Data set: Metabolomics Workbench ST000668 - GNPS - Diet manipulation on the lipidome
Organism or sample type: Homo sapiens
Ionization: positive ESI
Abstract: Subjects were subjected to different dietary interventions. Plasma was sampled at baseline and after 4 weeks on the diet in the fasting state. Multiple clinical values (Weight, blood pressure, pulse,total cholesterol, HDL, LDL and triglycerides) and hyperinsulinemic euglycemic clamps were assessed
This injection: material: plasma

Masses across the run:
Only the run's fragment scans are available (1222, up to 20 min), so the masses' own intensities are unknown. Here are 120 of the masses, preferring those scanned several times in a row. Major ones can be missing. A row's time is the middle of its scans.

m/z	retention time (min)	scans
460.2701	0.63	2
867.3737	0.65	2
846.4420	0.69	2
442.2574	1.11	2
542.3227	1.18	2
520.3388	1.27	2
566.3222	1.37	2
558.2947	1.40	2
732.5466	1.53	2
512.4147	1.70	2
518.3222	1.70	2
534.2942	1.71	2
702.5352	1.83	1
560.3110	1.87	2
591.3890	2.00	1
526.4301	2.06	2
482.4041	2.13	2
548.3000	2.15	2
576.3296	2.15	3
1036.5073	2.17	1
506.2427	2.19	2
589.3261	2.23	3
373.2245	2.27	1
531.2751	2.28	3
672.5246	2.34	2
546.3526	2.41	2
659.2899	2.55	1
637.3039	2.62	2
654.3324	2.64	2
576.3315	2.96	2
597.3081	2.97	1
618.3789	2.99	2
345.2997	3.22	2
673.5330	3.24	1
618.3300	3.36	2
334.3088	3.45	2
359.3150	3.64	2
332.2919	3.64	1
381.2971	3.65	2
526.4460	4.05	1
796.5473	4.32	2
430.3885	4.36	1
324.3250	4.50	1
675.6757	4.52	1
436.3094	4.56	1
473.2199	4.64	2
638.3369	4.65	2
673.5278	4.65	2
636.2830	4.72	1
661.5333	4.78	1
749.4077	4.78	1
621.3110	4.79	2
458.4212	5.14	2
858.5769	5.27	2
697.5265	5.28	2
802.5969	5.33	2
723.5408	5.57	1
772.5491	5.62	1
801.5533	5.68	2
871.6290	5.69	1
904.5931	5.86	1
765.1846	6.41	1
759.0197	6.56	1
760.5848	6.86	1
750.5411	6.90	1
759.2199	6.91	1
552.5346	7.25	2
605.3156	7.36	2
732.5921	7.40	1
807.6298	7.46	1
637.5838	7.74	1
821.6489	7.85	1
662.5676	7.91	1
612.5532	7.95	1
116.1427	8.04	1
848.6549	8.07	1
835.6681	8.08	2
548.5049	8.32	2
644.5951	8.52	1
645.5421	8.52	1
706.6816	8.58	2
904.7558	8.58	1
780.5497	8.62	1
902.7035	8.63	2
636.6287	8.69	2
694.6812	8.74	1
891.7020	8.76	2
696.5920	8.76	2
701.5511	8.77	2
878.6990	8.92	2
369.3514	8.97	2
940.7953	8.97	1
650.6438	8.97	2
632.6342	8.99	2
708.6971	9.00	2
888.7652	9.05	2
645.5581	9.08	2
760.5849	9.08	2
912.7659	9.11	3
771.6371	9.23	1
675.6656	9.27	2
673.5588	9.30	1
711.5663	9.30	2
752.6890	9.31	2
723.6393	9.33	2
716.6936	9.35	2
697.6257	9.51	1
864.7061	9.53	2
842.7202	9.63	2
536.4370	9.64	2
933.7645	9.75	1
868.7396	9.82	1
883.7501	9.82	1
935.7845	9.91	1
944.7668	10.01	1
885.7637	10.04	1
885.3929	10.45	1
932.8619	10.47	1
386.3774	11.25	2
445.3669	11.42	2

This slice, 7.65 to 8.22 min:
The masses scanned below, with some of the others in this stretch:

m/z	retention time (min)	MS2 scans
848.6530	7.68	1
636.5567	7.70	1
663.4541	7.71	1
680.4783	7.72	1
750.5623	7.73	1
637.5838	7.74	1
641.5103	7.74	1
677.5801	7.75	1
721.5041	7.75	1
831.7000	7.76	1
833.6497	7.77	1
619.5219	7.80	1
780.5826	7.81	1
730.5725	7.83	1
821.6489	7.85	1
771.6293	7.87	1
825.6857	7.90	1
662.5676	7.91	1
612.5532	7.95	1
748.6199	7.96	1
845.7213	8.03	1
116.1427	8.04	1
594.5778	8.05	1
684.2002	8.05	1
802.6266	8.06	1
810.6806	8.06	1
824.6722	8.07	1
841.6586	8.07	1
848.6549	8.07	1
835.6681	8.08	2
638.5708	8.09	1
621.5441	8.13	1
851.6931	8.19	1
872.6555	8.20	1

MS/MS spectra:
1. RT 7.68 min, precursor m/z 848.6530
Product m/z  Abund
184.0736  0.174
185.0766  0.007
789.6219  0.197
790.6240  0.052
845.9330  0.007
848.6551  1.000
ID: Level 3: PC O-42:6 | C50H90NO7P | [M+H]+.
Peaks:
- 184.0736 = C5H15NO4P+
- 848.6551 = C50H91NO7P+ precursor

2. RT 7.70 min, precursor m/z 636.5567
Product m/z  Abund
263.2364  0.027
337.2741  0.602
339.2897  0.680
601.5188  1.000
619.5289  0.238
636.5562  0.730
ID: DG 18:1_18:2, C39H70O5, [M+NH4]+; diacylglycerol by its class-specific fragments. Double-bond positions are not determined.
Peaks:
- 337.2741 = C21H37O3+
- 339.2897 = C21H39O3+
- 601.5188 = C39H69O4+
- 619.5289 = C39H71O5+
- 636.5562 = C39H74NO5+ precursor

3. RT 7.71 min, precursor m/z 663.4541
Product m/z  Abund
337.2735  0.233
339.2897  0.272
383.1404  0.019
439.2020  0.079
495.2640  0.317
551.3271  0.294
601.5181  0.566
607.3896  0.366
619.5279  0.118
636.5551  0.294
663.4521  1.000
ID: C42H64O4P+; most likely C42H63O4P as [M+H]+. No structure assigned.

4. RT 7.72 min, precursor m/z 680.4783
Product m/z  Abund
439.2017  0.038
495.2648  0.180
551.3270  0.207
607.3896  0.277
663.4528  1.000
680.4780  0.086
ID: Comes out with scan 3, and together they fit one molecule, C42H63O4P, as [M+H]+ there and [M+NH4]+ here. Likely Tris(2,4-di-tert-butylphenyl)phosphate, CC(C)(C)c1ccc(OP(=O)(Oc2ccc(C(C)(C)C)cc2C(C)(C)C)Oc2ccc(C(C)(C)C)cc2C(C)(C)C)c(C(C)(C)C)c1 (C42H63O4P, [M+NH4]+).
Peaks:
- 495.2648 = C30H40O4P+
- 551.3270 = C34H48O4P+
- 607.3896 = C38H56O4P+
- 663.4528 = C42H64O4P+
- 680.4780 = C42H67NO4P+ precursor
Structure candidates for C42H63O4P [M+NH4]+, most likely first:
- Tris(2,4-di-tert-butylphenyl)phosphate, CC(C)(C)c1ccc(OP(=O)(Oc2ccc(C(C)(C)C)cc2C(C)(C)C)Oc2ccc(C(C)(C)C)cc2C(C)(C)C)c(C(C)(C)C)c1 0.73
- tris(3,5-ditert-butylphenyl) phosphate, CC(C)(C)c1cc(OP(=O)(Oc2cc(C(C)(C)C)cc(C(C)(C)C)c2)Oc2cc(C(C)(C)C)cc(C(C)(C)C)c2)cc(C(C)(C)C)c1 0.04
- none of these 0.23

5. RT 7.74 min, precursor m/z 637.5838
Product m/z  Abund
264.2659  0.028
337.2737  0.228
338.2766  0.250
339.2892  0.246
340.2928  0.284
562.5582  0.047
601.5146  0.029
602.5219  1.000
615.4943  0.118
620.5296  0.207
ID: Tentative composition C39H77N2O4+. Some main peaks are unassigned, so the spectrum may be mixed.

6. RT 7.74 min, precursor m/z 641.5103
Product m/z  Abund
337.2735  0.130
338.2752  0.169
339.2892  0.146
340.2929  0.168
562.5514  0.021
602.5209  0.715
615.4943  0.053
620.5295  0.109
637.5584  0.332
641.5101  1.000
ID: Elutes with scan 2, and together they fit one molecule, C39H70O5, as [M+NH4]+ there and [M+Na]+ here. The ion is then C39H70NaO5+.

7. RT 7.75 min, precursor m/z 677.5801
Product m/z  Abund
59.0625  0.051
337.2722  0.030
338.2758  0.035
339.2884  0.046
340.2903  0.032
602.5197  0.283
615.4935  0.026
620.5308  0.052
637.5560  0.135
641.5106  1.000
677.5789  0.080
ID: Reads as inorganic or metal-containing ion.

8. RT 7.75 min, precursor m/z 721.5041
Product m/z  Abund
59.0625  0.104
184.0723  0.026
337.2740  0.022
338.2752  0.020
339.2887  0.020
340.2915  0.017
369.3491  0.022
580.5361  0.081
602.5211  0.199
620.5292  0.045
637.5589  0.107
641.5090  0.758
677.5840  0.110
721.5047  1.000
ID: Tentative composition C44H70N2O4P+. This ion alone may not settle the call.

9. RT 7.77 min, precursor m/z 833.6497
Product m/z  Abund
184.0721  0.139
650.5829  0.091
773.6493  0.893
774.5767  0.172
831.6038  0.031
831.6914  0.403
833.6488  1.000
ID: Tentative composition C47H91N2NaO6P+.

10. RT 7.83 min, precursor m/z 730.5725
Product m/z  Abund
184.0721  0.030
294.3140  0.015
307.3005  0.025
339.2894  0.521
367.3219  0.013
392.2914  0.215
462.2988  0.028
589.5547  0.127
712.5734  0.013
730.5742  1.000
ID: The ion is C41H81NO7P+.
Peaks:
- 307.3005 = C21H39O+
- 339.2894 = C21H39O3+
- 392.2914 = C20H43NO4P+
- 462.2988 = C23H45NO6P+
- 589.5547 = C39H73O3+
- 730.5742 = C41H81NO7P+ precursor

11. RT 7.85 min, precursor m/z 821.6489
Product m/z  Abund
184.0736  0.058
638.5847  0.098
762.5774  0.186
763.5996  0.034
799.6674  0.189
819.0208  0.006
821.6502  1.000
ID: The ion is C46H91N2NaO6P+.
Peaks:
- 762.5774 = C43H82NNaO6P+
- 763.5996 = C44H85NaO6P+
- 821.6502 = C46H91N2NaO6P+ precursor

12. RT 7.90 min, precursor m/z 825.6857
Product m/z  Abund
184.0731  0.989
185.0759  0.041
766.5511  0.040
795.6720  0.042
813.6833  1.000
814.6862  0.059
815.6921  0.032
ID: Tentative composition C48H94N2O6P+. A better scan would help confirm this.
Peaks:
- 184.0731 = C5H15NO4P+
- 795.6720 = C47H92N2O5P+

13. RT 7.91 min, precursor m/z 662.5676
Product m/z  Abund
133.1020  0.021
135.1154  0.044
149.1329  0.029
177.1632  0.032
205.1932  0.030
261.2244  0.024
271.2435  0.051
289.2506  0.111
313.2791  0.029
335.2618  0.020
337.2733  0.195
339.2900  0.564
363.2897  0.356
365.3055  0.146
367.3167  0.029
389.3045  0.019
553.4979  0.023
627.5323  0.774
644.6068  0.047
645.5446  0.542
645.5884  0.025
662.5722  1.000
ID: C41H76NO5+; most likely C41H72O5 as [M+NH4]+. No structure assigned.
Peaks:
- 177.1632 = C13H21+
- 271.2435 = C20H31+
- 337.2733 = C21H37O3+
- 339.2900 = C21H39O3+
- 363.2897 = C23H39O3+
- 365.3055 = C23H41O3+
- 627.5323 = C41H71O4+
- 645.5446 = C41H73O5+
- 662.5722 = C41H76NO5+ precursor

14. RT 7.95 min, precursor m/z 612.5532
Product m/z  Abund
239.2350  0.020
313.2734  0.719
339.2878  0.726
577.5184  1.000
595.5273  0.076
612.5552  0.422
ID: Level 3: DG 16:0_18:1 | C37H70O5 | [M+NH4]+. Double-bond positions are not determined.
Peaks:
- 313.2734 = C19H37O3+
- 339.2878 = C21H39O3+
- 577.5184 = C37H69O4+
- 595.5273 = C37H71O5+
- 612.5552 = C37H74NO5+ precursor

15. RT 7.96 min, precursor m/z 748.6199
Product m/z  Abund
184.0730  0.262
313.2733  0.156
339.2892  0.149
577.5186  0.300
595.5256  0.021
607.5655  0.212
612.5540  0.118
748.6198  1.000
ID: Lipid: PC O-34:0 (C42H86NO7P, [M+H]+).
Peaks:
- 184.0730 = C5H15NO4P+
- 313.2733 = C19H37O3+
- 339.2892 = C21H39O3+
- 607.5655 = C39H75O4+
- 748.6198 = C42H87NO7P+ precursor

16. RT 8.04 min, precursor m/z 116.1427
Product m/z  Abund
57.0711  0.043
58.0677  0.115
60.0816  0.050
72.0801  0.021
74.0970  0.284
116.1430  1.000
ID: C7H18N+; most likely C7H17N as [M+H]+. No structure assigned.
Peaks:
- 60.0816 = C3H10N+
- 72.0801 = C4H10N+
- 74.0970 = C4H12N+
- 116.1430 = C7H18N+ precursor
Structure candidates for C7H17N [M+H]+, most likely first:
- Butylisopropylamine, CCCCNC(C)C 0.08
- methanidyl(dipropyl)azanium, [CH2-][NH+](CCC)CCC 0.03
- none of these 0.89

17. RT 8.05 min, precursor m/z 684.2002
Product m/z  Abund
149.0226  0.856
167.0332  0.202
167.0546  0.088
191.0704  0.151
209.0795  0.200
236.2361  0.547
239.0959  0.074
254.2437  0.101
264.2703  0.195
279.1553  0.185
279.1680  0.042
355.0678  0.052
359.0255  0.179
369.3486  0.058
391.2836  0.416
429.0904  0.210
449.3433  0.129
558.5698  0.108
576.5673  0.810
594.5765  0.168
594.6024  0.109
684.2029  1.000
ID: Reads as siloxane background ion. A better scan would help confirm this.

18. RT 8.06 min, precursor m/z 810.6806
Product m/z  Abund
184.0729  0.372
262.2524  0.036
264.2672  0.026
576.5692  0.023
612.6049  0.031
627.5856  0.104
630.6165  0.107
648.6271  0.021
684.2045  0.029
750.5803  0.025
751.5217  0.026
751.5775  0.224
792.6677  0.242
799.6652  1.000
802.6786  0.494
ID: Mass differences fit H2O to 792.6677, C6H12O6 to 630.6165.

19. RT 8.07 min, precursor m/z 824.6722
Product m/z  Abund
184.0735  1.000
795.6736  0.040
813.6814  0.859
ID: Tentative composition C46H93N2NaO6P+. The selected precursor is its M+1 isotope peak.

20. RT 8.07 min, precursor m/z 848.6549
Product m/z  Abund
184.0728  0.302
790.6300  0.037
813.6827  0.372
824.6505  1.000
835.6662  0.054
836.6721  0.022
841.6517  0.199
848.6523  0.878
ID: Tentative composition C50H91NO7P+.

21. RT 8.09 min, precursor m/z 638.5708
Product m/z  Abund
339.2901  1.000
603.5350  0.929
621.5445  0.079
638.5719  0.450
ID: The fragments point to diacylglycerol: DG 18:1_18:1, C39H72O5, [M+NH4]+.
Peaks:
- 339.2901 = C21H39O3+
- 603.5350 = C39H71O4+
- 621.5445 = C39H73O5+
- 638.5719 = C39H76NO5+ precursor

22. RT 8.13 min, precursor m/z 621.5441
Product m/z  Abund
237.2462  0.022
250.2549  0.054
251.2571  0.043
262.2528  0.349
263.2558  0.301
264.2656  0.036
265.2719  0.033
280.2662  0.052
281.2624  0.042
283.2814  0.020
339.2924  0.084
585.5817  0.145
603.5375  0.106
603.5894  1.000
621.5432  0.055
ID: Appears at about the same time as scan 21, and the two masses fit one molecule, C39H72O5, as [M+NH4]+ there and [M+H]+ here. The ion is then C39H73O5+.

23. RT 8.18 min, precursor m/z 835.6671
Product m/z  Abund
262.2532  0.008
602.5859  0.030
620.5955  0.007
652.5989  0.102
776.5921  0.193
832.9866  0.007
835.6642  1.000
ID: Lipid SM 42:2;O2 (C47H93N2O6P, [M+Na]+); chains and positions are not fixed.
Peaks:
- 262.2532 = C18H32N+
- 776.5921 = C44H84NNaO6P+
- 835.6642 = C47H93N2NaO6P+ precursor

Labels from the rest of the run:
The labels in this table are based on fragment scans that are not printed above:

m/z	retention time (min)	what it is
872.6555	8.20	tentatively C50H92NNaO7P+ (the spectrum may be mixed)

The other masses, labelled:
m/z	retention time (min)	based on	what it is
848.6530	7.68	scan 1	PC O-42:6, C50H90NO7P [M+H]+
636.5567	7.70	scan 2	DG 18:1_18:2, C39H70O5 [M+NH4]+
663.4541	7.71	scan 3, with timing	probably [M+H]+ of the molecule that gives 680.4783 (likely Tris(2,4-di-tert-butylphenyl)phosphate), usually a lab contaminant
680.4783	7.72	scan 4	likely Tris(2,4-di-tert-butylphenyl)phosphate, C42H63O4P [M+NH4]+, usually a lab contaminant
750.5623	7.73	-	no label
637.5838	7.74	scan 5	tentatively C39H77N2O4+ (the spectrum may be mixed)
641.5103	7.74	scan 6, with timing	probably [M+Na]+ of the molecule that gives 636.5567 (DG 18:1_18:2)
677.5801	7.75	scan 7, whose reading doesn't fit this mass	no label
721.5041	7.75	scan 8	tentatively C44H70N2O4P+
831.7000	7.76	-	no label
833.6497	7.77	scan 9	tentatively C47H91N2NaO6P+
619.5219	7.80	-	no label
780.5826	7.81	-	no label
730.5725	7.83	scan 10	C41H81NO7P+
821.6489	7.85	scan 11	C46H91N2NaO6P+
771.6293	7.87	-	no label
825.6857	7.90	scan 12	tentatively C48H94N2O6P+
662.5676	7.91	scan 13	probably C41H72O5 [M+NH4]+
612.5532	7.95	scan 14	DG 16:0_18:1, C37H70O5 [M+NH4]+
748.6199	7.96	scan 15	PC O-34:0, C42H86NO7P [M+H]+
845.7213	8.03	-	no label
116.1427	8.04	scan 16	probably C7H17N [M+H]+
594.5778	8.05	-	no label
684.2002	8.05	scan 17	probably a siloxane background ion
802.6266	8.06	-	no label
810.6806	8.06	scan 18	no label
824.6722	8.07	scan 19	perhaps an isotope peak of C46H93N2NaO6P+
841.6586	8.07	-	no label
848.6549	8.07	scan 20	tentatively C50H91NO7P+
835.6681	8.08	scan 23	SM 42:2;O2, C47H93N2O6P [M+Na]+
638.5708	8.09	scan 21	DG 18:1_18:1, C39H72O5 [M+NH4]+
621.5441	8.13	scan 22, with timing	probably [M+H]+ of the molecule that gives 638.5708 (DG 18:1_18:1)
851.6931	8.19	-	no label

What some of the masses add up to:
- At 7.70 min, 2 masses probably come from one molecule, DG 18:1_18:2 (C39H70O5): 636.5567 [M+NH4]+ and 641.5103 [M+Na]+.
- At 7.72 min, 2 masses probably come from one molecule, likely Tris(2,4-di-tert-butylphenyl)phosphate (C42H63O4P), usually a lab contaminant: 680.4783 [M+NH4]+ and 663.4541 [M+H]+.
- At 8.09 min, 2 masses probably come from one molecule, DG 18:1_18:1 (C39H72O5): 638.5708 [M+NH4]+ and 621.5441 [M+H]+.